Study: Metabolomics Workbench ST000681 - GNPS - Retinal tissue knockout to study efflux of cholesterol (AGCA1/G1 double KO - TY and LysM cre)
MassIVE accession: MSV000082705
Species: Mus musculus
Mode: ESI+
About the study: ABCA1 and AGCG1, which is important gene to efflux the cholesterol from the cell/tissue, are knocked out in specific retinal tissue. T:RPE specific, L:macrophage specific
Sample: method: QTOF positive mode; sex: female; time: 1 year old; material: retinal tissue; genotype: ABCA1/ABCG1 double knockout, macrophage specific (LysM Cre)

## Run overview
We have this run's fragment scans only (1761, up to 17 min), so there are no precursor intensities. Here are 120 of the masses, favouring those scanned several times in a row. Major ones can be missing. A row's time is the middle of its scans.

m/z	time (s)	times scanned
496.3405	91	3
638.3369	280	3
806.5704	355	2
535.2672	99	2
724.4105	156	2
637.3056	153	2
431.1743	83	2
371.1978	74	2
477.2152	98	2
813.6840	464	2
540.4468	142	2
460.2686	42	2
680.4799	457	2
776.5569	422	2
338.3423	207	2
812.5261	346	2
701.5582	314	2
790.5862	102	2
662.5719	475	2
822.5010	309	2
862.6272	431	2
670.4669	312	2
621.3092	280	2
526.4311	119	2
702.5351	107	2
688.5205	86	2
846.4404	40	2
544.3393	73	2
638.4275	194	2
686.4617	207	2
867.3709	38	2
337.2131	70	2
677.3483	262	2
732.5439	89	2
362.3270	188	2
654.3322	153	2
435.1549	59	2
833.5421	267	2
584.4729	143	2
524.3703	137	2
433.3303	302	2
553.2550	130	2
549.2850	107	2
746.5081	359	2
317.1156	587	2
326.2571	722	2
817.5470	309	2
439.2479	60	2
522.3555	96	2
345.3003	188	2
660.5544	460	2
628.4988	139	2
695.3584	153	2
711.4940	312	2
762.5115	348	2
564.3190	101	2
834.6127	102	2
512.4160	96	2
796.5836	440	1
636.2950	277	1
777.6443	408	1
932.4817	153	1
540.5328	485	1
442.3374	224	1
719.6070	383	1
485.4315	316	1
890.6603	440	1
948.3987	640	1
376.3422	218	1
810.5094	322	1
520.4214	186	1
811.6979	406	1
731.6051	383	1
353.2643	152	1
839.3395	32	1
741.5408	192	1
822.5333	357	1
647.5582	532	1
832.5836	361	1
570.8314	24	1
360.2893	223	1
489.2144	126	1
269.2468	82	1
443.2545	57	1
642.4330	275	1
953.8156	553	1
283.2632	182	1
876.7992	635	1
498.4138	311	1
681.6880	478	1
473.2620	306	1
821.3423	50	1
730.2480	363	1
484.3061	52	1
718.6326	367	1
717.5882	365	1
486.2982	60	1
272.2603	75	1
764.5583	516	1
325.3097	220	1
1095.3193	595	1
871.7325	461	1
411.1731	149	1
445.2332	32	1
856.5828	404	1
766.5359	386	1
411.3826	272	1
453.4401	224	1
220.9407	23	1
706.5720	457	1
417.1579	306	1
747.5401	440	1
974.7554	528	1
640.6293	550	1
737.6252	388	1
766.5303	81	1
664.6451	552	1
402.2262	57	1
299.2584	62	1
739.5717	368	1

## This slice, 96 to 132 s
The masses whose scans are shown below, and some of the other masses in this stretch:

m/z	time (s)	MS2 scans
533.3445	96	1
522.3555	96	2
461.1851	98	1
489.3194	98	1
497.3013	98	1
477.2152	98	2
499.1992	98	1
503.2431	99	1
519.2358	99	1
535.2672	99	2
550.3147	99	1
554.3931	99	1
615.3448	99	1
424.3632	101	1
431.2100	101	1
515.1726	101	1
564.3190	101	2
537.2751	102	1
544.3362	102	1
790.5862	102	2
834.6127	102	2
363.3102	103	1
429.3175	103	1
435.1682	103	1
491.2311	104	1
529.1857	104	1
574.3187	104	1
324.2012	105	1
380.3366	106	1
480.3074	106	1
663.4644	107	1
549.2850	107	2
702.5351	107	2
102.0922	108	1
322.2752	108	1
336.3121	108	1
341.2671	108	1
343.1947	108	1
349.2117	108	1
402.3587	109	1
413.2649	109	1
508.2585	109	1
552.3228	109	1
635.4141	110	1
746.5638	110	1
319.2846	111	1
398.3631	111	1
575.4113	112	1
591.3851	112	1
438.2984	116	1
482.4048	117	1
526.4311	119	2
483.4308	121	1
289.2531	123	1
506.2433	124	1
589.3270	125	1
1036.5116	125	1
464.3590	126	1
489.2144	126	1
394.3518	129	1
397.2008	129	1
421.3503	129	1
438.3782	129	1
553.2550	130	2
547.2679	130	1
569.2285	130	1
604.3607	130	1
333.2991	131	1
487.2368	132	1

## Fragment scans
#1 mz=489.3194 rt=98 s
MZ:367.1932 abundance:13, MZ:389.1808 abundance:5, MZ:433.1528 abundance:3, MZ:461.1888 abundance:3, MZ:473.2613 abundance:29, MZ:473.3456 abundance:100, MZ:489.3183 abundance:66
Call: Tentative composition C24H50KO7+. Another ion of the same compound would help confirm this. Much of the strong signal is not assigned to this ion.

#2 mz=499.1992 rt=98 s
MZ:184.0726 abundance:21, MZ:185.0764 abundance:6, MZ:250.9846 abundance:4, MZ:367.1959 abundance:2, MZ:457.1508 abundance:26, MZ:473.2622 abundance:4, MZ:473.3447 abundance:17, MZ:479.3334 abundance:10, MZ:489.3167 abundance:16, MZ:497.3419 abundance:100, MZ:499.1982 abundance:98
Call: Tentative composition C22H38NaO7P2+. Another ion of the same compound would help confirm this.

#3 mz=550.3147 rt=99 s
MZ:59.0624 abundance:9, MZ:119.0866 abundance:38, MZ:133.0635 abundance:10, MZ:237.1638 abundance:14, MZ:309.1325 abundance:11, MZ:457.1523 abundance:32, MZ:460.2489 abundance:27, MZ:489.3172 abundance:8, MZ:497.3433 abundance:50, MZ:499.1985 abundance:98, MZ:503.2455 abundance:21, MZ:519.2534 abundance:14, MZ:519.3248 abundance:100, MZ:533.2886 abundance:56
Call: Mass differences fit NH3 to 533.2886. Small ions: 119.0866 C9H11+. No formula scored well. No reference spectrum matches.

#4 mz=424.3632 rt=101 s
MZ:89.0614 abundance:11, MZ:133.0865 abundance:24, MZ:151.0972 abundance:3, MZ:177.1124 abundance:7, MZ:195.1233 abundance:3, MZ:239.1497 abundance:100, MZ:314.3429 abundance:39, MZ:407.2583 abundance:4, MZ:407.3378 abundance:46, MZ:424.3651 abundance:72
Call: Composition C22H50NO6+; not identified further. Estimated probability 0.99. Class: Organooxygen compounds.
Peaks: 239.1497 = C10H23O6+; 314.3429 = C20H44NO+; 407.3378 = C22H47O6+; 424.3651 = C22H50NO6+ (precursor)

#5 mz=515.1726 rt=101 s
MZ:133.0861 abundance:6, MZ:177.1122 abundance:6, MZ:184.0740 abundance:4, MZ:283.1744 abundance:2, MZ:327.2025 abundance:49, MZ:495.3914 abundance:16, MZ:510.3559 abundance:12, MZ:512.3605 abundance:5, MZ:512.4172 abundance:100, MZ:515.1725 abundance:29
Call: Tentative composition C22H38KO7P2+. Another ion of the same compound would help confirm this. Much of the strong signal is not assigned to this ion.

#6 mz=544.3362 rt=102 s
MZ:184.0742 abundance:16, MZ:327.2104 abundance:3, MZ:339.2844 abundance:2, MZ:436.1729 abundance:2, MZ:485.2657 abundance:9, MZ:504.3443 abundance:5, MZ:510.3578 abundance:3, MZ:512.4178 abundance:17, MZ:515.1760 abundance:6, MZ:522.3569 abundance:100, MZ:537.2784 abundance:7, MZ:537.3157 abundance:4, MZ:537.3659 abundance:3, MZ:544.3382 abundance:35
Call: Composition C26H52NNaO7P+; not identified further. Much of the strong signal is not assigned to this ion.

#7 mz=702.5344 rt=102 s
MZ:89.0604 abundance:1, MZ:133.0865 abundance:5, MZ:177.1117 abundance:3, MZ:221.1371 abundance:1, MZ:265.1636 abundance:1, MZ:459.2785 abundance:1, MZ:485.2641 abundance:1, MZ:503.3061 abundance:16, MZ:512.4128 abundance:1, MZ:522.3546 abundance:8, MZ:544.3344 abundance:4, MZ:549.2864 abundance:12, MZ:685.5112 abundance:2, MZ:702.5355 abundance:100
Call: Mass differences fit NH3 to 685.5112. Small ions: 89.0604 C4H9O2+. No formula scored well. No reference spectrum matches.

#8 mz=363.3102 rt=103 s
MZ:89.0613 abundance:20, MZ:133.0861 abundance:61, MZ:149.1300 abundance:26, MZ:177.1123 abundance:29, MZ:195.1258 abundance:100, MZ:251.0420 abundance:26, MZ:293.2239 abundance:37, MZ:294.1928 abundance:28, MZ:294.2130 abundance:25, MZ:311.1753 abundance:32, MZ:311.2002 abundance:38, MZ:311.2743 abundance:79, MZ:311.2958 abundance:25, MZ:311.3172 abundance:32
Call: Tentative composition C20H43O5+. Much of the strong signal is not assigned to this ion.

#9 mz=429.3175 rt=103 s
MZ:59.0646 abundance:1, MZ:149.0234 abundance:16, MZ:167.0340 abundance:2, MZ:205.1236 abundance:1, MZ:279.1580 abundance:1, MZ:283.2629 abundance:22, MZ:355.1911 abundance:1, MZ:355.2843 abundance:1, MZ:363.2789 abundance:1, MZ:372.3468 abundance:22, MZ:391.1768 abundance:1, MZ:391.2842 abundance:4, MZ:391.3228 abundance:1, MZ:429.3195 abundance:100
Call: Composition C22H46NaO6+; not identified further. Another ion of the same compound would help confirm this.

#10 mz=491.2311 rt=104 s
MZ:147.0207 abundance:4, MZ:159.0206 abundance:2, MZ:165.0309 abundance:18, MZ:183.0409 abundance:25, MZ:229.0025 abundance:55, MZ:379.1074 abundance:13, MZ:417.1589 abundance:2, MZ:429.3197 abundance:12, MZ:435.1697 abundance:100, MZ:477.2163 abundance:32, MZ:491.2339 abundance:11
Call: Tentative composition C23H41O7P2+. Estimated probability 0.59.
Peaks: 165.0309 = C5H10O4P+; 229.0025 = C5H11O6P2+; 379.1074 = C15H25O7P2+; 435.1697 = C19H33O7P2+; 477.2163 = C22H39O7P2+; 491.2339 = C23H41O7P2+ (precursor)

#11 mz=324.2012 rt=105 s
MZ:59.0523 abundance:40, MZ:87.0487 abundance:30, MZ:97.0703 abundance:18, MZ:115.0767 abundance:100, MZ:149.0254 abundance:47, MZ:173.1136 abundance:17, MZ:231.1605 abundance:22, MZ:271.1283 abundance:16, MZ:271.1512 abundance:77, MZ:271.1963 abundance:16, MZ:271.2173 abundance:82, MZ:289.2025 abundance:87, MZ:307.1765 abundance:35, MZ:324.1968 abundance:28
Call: Tentative composition C14H30NO7+. The call may need more than this one scan. Much of the strong signal is not assigned to this ion.

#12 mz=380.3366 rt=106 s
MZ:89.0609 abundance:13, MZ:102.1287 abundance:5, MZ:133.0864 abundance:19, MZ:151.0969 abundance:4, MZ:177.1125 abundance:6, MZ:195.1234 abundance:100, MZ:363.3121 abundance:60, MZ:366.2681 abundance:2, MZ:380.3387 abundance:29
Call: [M+NH4]+ of C20H42O5; probably 3,6,9,12-Tetraoxatetracosan-1-ol, CCCCCCCCCCCCOCCOCCOCCOCCO or a near isomer. Estimated probability 0.79. Class: Organooxygen compounds.
Peaks: 195.1234 = C8H19O5+; 363.3121 = C20H43O5+; 380.3387 = C20H46NO5+ (precursor)

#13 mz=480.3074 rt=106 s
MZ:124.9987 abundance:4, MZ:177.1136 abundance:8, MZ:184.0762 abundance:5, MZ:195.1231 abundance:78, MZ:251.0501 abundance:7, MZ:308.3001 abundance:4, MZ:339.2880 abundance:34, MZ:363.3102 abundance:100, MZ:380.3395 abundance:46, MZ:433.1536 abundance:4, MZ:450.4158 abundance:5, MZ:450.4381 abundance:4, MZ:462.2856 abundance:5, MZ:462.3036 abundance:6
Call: [M+H]+ of LPE 18:1, C23H46NO7P (rule-based lipid annotation).
Peaks: 177.1136 = C8H17O4+; 339.2880 = C21H39O3+

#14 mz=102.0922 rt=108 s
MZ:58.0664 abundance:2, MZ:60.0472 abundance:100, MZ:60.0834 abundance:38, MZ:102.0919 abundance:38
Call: Tentative composition C5H12NO+. Much of the strong signal is not assigned to this ion.

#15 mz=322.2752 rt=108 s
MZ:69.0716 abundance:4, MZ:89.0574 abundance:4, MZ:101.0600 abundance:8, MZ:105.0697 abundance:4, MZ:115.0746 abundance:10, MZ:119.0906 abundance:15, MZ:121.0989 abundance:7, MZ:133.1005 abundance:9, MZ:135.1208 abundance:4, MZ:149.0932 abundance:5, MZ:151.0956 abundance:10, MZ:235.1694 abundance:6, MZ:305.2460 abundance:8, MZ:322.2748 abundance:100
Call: Tentative composition C20H36NO2+.

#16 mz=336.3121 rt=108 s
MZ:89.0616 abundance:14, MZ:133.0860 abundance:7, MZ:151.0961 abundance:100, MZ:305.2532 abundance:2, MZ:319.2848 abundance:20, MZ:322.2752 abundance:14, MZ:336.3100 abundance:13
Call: [M+NH4]+ of C18H38O4; probably Triethylene Glycol Monododecyl Ether, CCCCCCCCCCCCOCCOCCOCCO or a near isomer. Estimated probability 0.79. Class: Organooxygen compounds.
Peaks: 151.0961 = C6H15O4+; 319.2848 = C18H39O4+; 336.3100 = C18H42NO4+ (precursor)

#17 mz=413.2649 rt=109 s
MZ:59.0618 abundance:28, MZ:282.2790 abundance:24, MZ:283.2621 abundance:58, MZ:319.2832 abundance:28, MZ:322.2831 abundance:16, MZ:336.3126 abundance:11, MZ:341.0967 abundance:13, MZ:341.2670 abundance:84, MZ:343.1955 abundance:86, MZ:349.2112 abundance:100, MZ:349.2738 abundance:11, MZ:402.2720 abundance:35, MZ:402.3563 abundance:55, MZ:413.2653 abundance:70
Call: Tentative composition C24H38NaO4+.

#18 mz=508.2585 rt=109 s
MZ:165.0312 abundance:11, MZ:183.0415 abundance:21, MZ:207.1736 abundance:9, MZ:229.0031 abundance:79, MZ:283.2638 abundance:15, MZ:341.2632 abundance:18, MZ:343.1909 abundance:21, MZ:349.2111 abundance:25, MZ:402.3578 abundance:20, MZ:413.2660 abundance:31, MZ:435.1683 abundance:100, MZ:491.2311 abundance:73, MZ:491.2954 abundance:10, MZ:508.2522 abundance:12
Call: Tentative composition C23H44NO7P2+. Estimated probability 0.57.
Peaks: 165.0312 = C5H10O4P+; 207.1736 = C14H23O+; 229.0031 = C5H11O6P2+; 283.2638 = C18H35O2+; 435.1683 = C19H33O7P2+; 491.2311 = C23H41O7P2+

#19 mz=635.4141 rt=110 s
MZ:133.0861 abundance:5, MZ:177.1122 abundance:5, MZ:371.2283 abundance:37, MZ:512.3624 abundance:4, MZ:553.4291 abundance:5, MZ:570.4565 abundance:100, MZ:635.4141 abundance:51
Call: Tentative composition C31H64KO10+. Another ion of the same compound would help confirm this. Much of the strong signal is not assigned to this ion.

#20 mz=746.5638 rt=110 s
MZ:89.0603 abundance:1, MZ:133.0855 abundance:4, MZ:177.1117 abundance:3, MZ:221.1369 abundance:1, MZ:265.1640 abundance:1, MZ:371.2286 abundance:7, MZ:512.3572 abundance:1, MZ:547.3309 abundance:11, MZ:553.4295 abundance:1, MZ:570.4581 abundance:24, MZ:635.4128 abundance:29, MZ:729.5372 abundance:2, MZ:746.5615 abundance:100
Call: Tentative composition C37H80NO13+. A better scan would help confirm this.

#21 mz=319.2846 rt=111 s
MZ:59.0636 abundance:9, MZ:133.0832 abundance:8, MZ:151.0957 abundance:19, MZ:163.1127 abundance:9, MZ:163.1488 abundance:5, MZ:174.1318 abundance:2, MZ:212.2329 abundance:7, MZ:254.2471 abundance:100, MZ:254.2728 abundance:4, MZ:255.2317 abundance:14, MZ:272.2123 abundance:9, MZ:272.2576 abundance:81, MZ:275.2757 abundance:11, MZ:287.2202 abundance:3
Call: Comes out with scan 16, and together they fit one molecule, C18H38O4, as [M+NH4]+ there and [M+H]+ here. That would make the ion C18H39O4+.

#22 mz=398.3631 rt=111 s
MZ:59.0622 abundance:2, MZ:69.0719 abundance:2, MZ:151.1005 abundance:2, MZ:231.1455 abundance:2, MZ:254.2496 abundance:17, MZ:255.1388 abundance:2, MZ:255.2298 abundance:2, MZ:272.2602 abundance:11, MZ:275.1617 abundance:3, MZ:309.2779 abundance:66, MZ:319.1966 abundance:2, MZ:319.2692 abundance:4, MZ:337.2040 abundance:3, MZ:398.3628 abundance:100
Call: Likely formula C24H47NO3 ([M+H]+, ion C24H48NO3+). Estimated probability 0.78.
Chance of each structure for C24H48NO3 [M]+: CCCCCCCCC=CCCCCCCCC(=O)OCC[N+](C)(C)CCO (0.15); not listed (0.85)
Peaks: 254.2496 = C16H32NO+; 272.2602 = C16H34NO2+; 309.2779 = C20H37O2+; 398.3628 = C24H48NO3+ (precursor)

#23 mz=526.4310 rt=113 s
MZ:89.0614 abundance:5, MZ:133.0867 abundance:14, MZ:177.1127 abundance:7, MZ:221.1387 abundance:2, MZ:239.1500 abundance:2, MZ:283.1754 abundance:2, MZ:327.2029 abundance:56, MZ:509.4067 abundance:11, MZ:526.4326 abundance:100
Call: Likely formula C27H56O8 ([M+NH4]+, ion C27H60NO8+). Estimated probability 0.92. Class: Organooxygen compounds.
Peaks: 283.1754 = C12H27O7+; 327.2029 = C14H31O8+; 509.4067 = C27H57O8+; 526.4326 = C27H60NO8+ (precursor)

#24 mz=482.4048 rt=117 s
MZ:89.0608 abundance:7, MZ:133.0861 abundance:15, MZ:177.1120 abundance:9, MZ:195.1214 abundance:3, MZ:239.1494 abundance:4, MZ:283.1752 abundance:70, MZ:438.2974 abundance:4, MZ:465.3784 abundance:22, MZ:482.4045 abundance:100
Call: Likely formula C25H52O7 ([M+NH4]+, ion C25H56NO7+). Estimated probability 0.94. Class: Organooxygen compounds.
Chance of each structure for C25H52O7 [M+NH4]+: CCCCCCCCCCCCCOCCOCCOCCOCCOCCOCCO (0.22); CCCCCCCCCCCC(C)OCCOCCOCCOCCOCCOCCO (in silico) (0.10); not listed (0.68)
Peaks: 239.1494 = C10H23O6+; 283.1752 = C12H27O7+; 465.3784 = C25H53O7+; 482.4045 = C25H56NO7+ (precursor)

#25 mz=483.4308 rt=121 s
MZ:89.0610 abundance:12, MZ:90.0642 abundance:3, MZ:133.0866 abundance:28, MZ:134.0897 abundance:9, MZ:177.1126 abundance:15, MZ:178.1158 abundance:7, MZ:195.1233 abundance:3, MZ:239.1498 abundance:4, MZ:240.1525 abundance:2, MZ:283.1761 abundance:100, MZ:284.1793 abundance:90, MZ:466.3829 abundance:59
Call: Small ions: 133.0866 C6H13O3+, 89.0610 C4H9O2+. No formula scored well. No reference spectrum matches.

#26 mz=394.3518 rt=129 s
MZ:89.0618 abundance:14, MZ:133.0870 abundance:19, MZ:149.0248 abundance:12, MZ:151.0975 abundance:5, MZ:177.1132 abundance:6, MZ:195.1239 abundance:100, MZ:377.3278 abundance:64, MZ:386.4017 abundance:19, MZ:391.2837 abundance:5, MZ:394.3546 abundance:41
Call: Likely formula C21H44O5 ([M+NH4]+, ion C21H48NO5+). Estimated probability 0.94. Class: Organooxygen compounds.
Chance of each structure for C21H44O5 [M+NH4]+: 2-[2-[2-(2-tridecoxyethoxy)ethoxy]ethoxy]ethanol, CCCCCCCCCCCCCOCCOCCOCCOCCO (0.26); 2-[2-[2-[2-(11-methyldodecoxy)ethoxy]ethoxy]ethoxy]ethanol, CC(C)CCCCCCCCCCOCCOCCOCCOCCO (0.03); not listed (0.71)
Peaks: 151.0975 = C6H15O4+; 195.1239 = C8H19O5+; 377.3278 = C21H45O5+; 394.3546 = C21H48NO5+ (precursor)

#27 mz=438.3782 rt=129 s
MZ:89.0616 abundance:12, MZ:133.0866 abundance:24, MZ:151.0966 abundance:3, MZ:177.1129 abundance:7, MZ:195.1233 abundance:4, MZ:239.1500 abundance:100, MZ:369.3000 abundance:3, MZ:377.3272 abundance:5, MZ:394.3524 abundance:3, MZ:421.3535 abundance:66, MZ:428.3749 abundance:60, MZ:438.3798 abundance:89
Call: Likely formula C23H48O6 ([M+NH4]+, ion C23H52NO6+). Estimated probability 0.95. Class: Organooxygen compounds.
Chance of each structure for C23H48O6 [M+NH4]+: 2-[2-[2-[2-(2-tridecoxyethoxy)ethoxy]ethoxy]ethoxy]ethanol, CCCCCCCCCCCCCOCCOCCOCCOCCOCCO (0.20); CCCCCCCCCCCC(C)OCCOCCOCCOCCOCCO (in silico) (0.08); CC(C)CC(C)CCCC(C)CCOCCOCCOCCOCCOCCO (0.03); not listed (0.69)
Peaks: 195.1233 = C8H19O5+; 239.1500 = C10H23O6+; 377.3272 = C21H45O5+; 421.3535 = C23H49O6+; 438.3798 = C23H52NO6+ (precursor)

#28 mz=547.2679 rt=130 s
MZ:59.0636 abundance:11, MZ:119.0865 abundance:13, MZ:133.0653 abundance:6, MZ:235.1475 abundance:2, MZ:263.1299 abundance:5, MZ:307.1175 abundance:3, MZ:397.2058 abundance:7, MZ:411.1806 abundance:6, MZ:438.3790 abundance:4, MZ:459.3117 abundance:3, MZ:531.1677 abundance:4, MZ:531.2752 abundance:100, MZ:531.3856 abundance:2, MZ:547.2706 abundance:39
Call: Tentative formulas, best first: C29H40KN4O4+, score 0.64. The first would be C29H40N4O4 as [M+K]+. If C29H40KN4O4+: fragments: 411.1806 C20H28KN4O3+, 397.2058 C25H30KN2+, 133.0653 C9H9O+, 119.0865 C9H11+. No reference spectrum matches.

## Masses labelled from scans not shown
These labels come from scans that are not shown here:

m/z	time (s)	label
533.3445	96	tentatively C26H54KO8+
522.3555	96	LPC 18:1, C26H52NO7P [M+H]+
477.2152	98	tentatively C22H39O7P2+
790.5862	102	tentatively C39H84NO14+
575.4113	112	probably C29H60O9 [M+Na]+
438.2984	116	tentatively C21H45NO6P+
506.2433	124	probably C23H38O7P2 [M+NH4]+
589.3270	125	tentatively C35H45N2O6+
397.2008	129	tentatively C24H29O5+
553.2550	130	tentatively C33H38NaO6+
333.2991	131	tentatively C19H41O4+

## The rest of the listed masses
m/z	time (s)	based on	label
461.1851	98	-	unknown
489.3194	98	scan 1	tentatively C24H50KO7+ (the spectrum may be mixed)
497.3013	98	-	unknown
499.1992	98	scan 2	tentatively C22H38NaO7P2+
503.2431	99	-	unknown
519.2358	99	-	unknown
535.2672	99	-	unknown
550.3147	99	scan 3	unknown
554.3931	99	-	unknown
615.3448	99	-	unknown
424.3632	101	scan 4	C22H50NO6+, in a PEG-type series, so probably a contaminant
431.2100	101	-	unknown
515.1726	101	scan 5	tentatively C22H38KO7P2+ (the spectrum may be mixed)
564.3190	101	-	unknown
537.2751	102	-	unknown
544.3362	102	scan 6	probably C26H52NNaO7P+ (the spectrum may be mixed)
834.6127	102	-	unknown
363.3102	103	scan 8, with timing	probably [M+H]+ of the molecule that gives 380.3366 (likely 3,6,9,12-Tetraoxatetracosan-1-ol or an isomer), usually a lab contaminant
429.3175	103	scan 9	probably C22H46NaO6+
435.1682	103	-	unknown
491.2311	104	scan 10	tentatively C23H41O7P2+
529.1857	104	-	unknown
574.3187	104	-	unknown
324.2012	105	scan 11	tentatively C14H30NO7+ (the spectrum may be mixed)
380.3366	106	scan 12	likely 3,6,9,12-Tetraoxatetracosan-1-ol or an isomer, C20H42O5 [M+NH4]+, usually a lab contaminant
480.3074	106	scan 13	LPE 18:1, C23H46NO7P [M+H]+
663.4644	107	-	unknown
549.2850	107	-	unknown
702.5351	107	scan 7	unknown
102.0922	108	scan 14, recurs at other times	tentatively C5H12NO+ (the spectrum may be mixed) (perhaps background, or a peak's tail)
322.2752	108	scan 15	tentatively C20H36NO2+
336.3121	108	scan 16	likely Triethylene Glycol Monododecyl Ether or an isomer, C18H38O4 [M+NH4]+, usually a lab contaminant
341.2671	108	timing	probably [M+Na]+ of the molecule that gives 336.3121 (likely Triethylene Glycol Monododecyl Ether or an isomer), usually a lab contaminant
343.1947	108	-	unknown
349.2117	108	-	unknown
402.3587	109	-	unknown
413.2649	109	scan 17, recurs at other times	tentatively C24H38NaO4+ (perhaps background, or a peak's tail)
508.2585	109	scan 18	tentatively C23H44NO7P2+
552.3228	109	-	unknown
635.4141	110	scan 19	tentatively C31H64KO10+ (the spectrum may be mixed), in a PEG-type series, so probably a contaminant
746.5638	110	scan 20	tentatively C37H80NO13+
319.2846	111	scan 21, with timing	probably [M+H]+ of the molecule that gives 336.3121 (likely Triethylene Glycol Monododecyl Ether or an isomer), usually a lab contaminant
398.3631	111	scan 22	probably C24H47NO3 [M+H]+
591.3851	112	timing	probably [M+K]+ of the molecule that gives 575.4113 (C29H60O9)
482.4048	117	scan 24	probably C25H52O7 [M+NH4]+, in a PEG-type series, so probably a contaminant
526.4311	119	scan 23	probably C27H56O8 [M+NH4]+, in a PEG-type series, so probably a contaminant
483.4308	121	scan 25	unknown
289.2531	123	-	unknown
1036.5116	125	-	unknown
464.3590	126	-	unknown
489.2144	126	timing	probably [M+H]+ of the molecule that gives 506.2433 (C23H38O7P2)
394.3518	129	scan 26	probably C21H44O5 [M+NH4]+, in a PEG-type series, so probably a contaminant
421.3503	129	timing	probably [M+H]+ of the molecule that gives 438.3782 (C23H48O6), in a PEG-type series, so probably a contaminant
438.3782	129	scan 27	probably C23H48O6 [M+NH4]+, in a PEG-type series, so probably a contaminant
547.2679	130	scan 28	unknown
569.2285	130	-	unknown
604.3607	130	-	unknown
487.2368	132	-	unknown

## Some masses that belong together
- At 106 s, 2 masses probably come from one molecule, likely 3,6,9,12-Tetraoxatetracosan-1-ol or an isomer (C20H42O5), usually a lab contaminant: 380.3366 [M+NH4]+ and 363.3102 [M+H]+.
- At 108 s, 3 masses probably come from one molecule, likely Triethylene Glycol Monododecyl Ether or an isomer (C18H38O4), usually a lab contaminant: 336.3121 [M+NH4]+, 319.2846 [M+H]+ and 341.2671 [M+Na]+.
- At 112 s, 2 masses probably come from one molecule, C29H60O9: 575.4113 [M+Na]+ and 591.3851 [M+K]+.
- At 124 s, 2 masses probably come from one molecule, C23H38O7P2: 506.2433 [M+NH4]+ and 489.2144 [M+H]+.
- At 129 s, 2 masses probably come from one molecule, C23H48O6, in a PEG-type series, so probably a contaminant: 438.3782 [M+NH4]+ and 421.3503 [M+H]+.